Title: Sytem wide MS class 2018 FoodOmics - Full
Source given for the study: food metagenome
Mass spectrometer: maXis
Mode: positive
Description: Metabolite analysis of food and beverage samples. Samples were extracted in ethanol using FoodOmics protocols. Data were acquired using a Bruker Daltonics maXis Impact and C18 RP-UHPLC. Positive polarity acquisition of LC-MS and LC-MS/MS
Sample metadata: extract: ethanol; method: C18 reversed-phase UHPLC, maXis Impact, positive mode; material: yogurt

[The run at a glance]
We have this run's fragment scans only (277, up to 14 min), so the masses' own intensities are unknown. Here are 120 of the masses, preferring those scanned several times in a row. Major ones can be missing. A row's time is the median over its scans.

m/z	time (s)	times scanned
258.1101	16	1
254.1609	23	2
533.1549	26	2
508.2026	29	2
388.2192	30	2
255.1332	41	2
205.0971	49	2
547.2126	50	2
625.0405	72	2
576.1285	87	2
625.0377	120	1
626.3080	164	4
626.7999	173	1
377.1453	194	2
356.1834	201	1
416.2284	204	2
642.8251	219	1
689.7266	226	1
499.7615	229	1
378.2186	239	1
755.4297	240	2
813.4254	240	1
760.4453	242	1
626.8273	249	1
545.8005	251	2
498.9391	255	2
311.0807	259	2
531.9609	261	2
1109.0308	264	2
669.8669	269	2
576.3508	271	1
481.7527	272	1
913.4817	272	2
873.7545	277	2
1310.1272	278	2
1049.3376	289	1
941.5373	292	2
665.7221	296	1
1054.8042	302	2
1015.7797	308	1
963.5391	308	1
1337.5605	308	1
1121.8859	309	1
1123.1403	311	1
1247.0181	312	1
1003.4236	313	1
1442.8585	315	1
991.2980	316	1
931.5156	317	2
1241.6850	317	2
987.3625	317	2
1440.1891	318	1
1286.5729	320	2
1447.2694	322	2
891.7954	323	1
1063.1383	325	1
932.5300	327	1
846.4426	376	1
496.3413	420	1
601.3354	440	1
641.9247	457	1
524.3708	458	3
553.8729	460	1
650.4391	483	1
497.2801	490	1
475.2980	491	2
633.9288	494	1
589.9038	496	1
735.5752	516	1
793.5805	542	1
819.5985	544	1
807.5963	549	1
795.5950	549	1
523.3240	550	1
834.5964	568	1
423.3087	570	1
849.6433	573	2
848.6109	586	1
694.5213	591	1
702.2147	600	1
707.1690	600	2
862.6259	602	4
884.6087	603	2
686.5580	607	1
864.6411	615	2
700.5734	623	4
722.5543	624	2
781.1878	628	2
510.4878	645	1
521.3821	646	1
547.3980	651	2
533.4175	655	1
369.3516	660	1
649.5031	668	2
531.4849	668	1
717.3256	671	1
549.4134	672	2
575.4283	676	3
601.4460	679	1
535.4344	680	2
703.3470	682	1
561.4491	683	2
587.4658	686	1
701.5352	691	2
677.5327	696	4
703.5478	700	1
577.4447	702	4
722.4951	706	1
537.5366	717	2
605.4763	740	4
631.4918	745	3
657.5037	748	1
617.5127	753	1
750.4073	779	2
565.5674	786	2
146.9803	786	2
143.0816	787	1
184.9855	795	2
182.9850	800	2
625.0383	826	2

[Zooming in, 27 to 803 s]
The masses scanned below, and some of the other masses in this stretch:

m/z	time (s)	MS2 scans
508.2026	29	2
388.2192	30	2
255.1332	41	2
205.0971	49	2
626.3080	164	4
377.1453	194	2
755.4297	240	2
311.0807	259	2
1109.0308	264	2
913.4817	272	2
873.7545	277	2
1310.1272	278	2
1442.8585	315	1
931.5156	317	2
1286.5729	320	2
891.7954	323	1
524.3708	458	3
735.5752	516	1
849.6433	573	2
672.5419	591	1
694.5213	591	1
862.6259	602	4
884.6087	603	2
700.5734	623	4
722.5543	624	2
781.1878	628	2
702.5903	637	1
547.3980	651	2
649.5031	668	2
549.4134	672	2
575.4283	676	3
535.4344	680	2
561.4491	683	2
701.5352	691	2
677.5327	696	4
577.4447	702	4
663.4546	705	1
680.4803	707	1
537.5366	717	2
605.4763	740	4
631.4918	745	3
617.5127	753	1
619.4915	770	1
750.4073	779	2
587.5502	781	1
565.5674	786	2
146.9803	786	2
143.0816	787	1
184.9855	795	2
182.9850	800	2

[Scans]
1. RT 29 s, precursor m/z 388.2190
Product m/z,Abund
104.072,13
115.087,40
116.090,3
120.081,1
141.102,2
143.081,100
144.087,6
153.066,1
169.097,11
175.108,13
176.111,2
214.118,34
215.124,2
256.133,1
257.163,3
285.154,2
Low-mass fragments fit 143.081 C6H11N2O2+, 115.087 C5H11N2O+.

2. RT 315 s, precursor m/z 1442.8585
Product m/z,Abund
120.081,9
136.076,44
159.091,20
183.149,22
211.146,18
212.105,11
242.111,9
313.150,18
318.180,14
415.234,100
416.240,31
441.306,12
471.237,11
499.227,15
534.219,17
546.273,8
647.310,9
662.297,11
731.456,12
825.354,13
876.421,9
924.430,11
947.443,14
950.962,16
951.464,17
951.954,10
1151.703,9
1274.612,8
Low-mass fragments fit 136.076 C8H10NO+, 120.081 C8H10N+. Possible markers: 136.076 (tyrosine immonium).

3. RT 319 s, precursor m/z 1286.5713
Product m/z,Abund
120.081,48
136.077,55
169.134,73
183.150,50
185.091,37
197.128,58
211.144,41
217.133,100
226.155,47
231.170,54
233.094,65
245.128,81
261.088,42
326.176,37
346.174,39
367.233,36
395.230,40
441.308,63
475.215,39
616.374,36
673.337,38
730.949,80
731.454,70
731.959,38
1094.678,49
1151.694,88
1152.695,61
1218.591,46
Low-mass fragments fit 169.134 C9H17N2O+, 136.077 C8H10NO+, 120.081 C8H10N+. Possible markers: 136.077 (tyrosine immonium), 120.081 (phenylalanine immonium).

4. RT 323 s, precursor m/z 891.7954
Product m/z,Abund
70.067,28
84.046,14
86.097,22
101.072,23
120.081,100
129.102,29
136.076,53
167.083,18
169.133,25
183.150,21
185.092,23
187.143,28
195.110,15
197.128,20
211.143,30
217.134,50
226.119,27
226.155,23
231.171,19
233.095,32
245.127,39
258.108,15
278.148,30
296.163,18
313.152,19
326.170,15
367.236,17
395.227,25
Low-mass fragments fit 136.076 C8H10NO+, 120.081 C8H10N+. Possible markers: 136.076 (tyrosine immonium), 120.081 (phenylalanine immonium).

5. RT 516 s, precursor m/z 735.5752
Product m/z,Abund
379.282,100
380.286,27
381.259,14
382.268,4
Best ion formula, uncertain: C42H80NaO8+. Confidence 0.81.
Annotated peaks: 379.282 C21H40NaO4+

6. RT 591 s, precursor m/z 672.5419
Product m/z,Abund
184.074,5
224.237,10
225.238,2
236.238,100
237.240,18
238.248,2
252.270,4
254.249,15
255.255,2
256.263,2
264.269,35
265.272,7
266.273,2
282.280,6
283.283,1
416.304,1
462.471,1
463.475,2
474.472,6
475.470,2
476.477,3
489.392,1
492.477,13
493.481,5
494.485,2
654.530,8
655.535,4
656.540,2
Fragments are those of a hexosylceramide. Mass fits HexCer 32:1;O2, C38H73NO8, as [M+H]+.
Annotated peaks: 236.238 C16H30N+ | 254.249 C16H32NO+ | 264.269 C18H34N+ | 282.280 C18H36NO+ | 492.477 C32H62NO2+ | 654.530 C38H72NO7+

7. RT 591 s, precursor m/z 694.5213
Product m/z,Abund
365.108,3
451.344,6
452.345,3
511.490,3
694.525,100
Elutes with scan 6, and the two masses fit one molecule, C38H73NO8, as [M+H]+ there and [M+Na]+ here. Tentatively the lipid HexCer 32:1;O2 (C38H73NO8, [M+Na]+). This ion alone may not settle the call. Confidence 0.68.
Annotated peaks: 451.344 C27H47O5+ | 511.490 C36H63O+ | 694.525 C38H73NNaO8+ (precursor)

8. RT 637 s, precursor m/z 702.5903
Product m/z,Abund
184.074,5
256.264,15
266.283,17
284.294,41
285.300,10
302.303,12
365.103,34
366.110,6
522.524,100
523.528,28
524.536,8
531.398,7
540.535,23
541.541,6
Tentatively the lipid HexCer 34:0;O2 (C40H79NO8, [M+H]+). Confidence 0.63.
Annotated peaks: 256.264 C16H34NO+ | 522.524 C34H68NO2+ | 540.535 C34H70NO3+

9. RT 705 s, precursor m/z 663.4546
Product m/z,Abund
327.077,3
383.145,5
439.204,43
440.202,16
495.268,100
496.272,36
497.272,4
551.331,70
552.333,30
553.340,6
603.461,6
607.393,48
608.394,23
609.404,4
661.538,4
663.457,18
[M+H]+ of Tris(2,4-di-tert-butylphenyl)phosphate (C42H63O4P); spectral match. CC(C)(C)c1ccc(OP(=O)(Oc2ccc(C(C)(C)C)cc2C(C)(C)C)Oc2ccc(C(C)(C)C)cc2C(C)(C)C)c(C(C)(C)C)c1.
Annotated peaks: 439.204 C26H32O4P+ | 495.268 C30H40O4P+ | 551.331 C34H48O4P+ | 607.393 C38H56O4P+ | 663.457 C42H64O4P+ (precursor)

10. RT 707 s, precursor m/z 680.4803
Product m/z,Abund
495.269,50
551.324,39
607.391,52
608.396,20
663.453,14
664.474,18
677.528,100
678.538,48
Appears at about the same time as scan 9, and together they fit one molecule, C42H63O4P, as [M+H]+ there and [M+NH4]+ here. So this ion is probably C42H67NO4P+.

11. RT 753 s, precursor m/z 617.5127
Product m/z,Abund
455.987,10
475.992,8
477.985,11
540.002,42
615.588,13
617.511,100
Reads as inorganic or metal-containing ion. A better scan would help confirm this. Confidence 0.78.

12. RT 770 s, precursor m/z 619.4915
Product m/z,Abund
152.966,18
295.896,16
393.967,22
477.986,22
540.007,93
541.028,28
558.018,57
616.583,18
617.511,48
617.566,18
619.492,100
Composition C36H68NaO6+; not identified further. A better scan would help confirm this. Much of the strong signal is not assigned to this ion.

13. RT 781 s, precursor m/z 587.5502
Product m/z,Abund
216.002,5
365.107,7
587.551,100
Composition C36H72N2NaO2+; not identified further. This ion alone may not settle the call.

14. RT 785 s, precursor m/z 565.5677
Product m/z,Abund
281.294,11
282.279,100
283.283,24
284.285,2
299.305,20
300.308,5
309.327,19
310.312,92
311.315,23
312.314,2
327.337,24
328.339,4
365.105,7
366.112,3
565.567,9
[M+H]+ of C36H72N2O2; probably N-[2-(hexadecanoylamino)ethyl]octadecanamide, CCCCCCCCCCCCCCCCCC(=O)NCCNC(=O)CCCCCCCCCCCCCCC or a near isomer. Confidence 0.73.
Annotated peaks: 282.279 C18H36NO+ | 299.305 C18H39N2O+ | 309.327 C20H41N2+ | 310.312 C20H40NO+ | 327.337 C20H43N2O+ | 565.567 C36H73N2O2+ (precursor)

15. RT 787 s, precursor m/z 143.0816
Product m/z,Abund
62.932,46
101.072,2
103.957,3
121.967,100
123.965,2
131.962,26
Best ion formula, uncertain: C6H11N2O2+. Much of the strong signal is not assigned to this ion.

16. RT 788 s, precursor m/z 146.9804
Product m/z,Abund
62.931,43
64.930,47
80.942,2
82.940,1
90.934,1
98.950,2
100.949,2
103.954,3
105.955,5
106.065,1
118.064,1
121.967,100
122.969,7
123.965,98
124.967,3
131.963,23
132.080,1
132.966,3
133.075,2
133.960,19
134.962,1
Reads as inorganic or metal-containing ion. Confidence 0.80.

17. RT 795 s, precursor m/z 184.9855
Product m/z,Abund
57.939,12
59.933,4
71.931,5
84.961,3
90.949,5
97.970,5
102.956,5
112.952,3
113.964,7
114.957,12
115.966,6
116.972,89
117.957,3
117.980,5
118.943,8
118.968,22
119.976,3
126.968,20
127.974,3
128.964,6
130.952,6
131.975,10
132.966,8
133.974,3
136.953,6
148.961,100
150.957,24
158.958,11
Reads as inorganic or metal-containing ion. Confidence 0.80.

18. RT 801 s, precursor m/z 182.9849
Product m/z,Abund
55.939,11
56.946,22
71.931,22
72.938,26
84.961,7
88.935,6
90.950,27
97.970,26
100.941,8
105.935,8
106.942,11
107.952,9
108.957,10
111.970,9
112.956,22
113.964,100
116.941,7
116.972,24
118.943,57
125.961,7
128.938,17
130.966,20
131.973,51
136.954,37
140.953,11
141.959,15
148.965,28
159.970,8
Reads as inorganic or metal-containing ion. Confidence 0.80.

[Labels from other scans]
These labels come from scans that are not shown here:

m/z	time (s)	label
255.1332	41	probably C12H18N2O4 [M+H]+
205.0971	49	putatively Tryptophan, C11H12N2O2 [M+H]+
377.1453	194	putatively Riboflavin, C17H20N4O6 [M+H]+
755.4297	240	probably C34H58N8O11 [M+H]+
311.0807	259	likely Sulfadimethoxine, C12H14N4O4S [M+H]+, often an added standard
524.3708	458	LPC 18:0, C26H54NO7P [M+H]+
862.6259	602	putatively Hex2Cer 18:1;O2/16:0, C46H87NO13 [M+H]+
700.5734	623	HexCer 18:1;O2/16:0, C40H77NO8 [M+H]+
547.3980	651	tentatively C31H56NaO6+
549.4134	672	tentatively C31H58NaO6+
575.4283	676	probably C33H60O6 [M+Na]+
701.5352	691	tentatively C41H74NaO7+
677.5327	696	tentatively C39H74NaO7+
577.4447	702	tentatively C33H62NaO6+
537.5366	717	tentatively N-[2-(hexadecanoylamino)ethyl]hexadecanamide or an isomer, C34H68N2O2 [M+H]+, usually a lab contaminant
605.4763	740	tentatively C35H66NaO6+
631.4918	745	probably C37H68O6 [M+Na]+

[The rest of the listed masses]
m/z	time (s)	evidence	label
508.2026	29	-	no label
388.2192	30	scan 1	no label
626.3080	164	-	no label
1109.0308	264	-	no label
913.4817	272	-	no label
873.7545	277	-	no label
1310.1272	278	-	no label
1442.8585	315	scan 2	no label
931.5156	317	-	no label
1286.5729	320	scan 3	no label
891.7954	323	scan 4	no label
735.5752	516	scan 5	tentatively C42H80NaO8+
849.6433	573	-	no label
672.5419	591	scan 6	HexCer 32:1;O2, C38H73NO8 [M+H]+
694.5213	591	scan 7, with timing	probably [M+Na]+ of the molecule that gives 672.5419 (HexCer 32:1;O2)
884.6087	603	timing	probably [M+Na]+ of the molecule that gives 862.6259 (putatively Hex2Cer 18:1;O2/16:0)
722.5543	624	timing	probably [M+Na]+ of the molecule that gives 700.5734 (HexCer 18:1;O2/16:0)
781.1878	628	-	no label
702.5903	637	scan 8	tentatively HexCer 34:0;O2, C40H79NO8 [M+H]+
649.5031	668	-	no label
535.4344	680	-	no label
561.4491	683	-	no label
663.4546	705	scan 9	putatively Tris(2,4-di-tert-butylphenyl)phosphate, C42H63O4P [M+H]+, usually a lab contaminant
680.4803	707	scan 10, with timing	probably [M+NH4]+ of the molecule that gives 663.4546 (putatively Tris(2,4-di-tert-butylphenyl)phosphate), usually a lab contaminant
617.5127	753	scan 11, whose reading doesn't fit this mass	no label
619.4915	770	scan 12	probably C36H68NaO6+ (the spectrum may be mixed)
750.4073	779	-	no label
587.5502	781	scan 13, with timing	probably [M+Na]+ of the molecule that gives 565.5674 (likely N-[2-(hexadecanoylamino)ethyl]octadecanamide or an isomer), usually a lab contaminant
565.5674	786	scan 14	likely N-[2-(hexadecanoylamino)ethyl]octadecanamide or an isomer, C36H72N2O2 [M+H]+, usually a lab contaminant
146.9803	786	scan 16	probably an inorganic or metal-containing ion
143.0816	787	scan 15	tentatively C6H11N2O2+ (the spectrum may be mixed)
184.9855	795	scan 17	probably an inorganic or metal-containing ion
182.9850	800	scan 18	probably an inorganic or metal-containing ion

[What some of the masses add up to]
- At 591 s, 2 masses probably come from one molecule, HexCer 32:1;O2 (C38H73NO8): 672.5419 [M+H]+ and 694.5213 [M+Na]+.
- At 602 s, 2 masses probably come from one molecule, putatively Hex2Cer 18:1;O2/16:0 (C46H87NO13): 862.6259 [M+H]+ and 884.6087 [M+Na]+.
- At 623 s, 2 masses probably come from one molecule, HexCer 18:1;O2/16:0 (C40H77NO8): 700.5734 [M+H]+ and 722.5543 [M+Na]+.
- At 705 s, 2 masses probably come from one molecule, putatively Tris(2,4-di-tert-butylphenyl)phosphate (C42H63O4P), usually a lab contaminant: 663.4546 [M+H]+ and 680.4803 [M+NH4]+.
- At 786 s, 2 masses probably come from one molecule, likely N-[2-(hexadecanoylamino)ethyl]octadecanamide or an isomer (C36H72N2O2), usually a lab contaminant: 565.5674 [M+H]+ and 587.5502 [M+Na]+.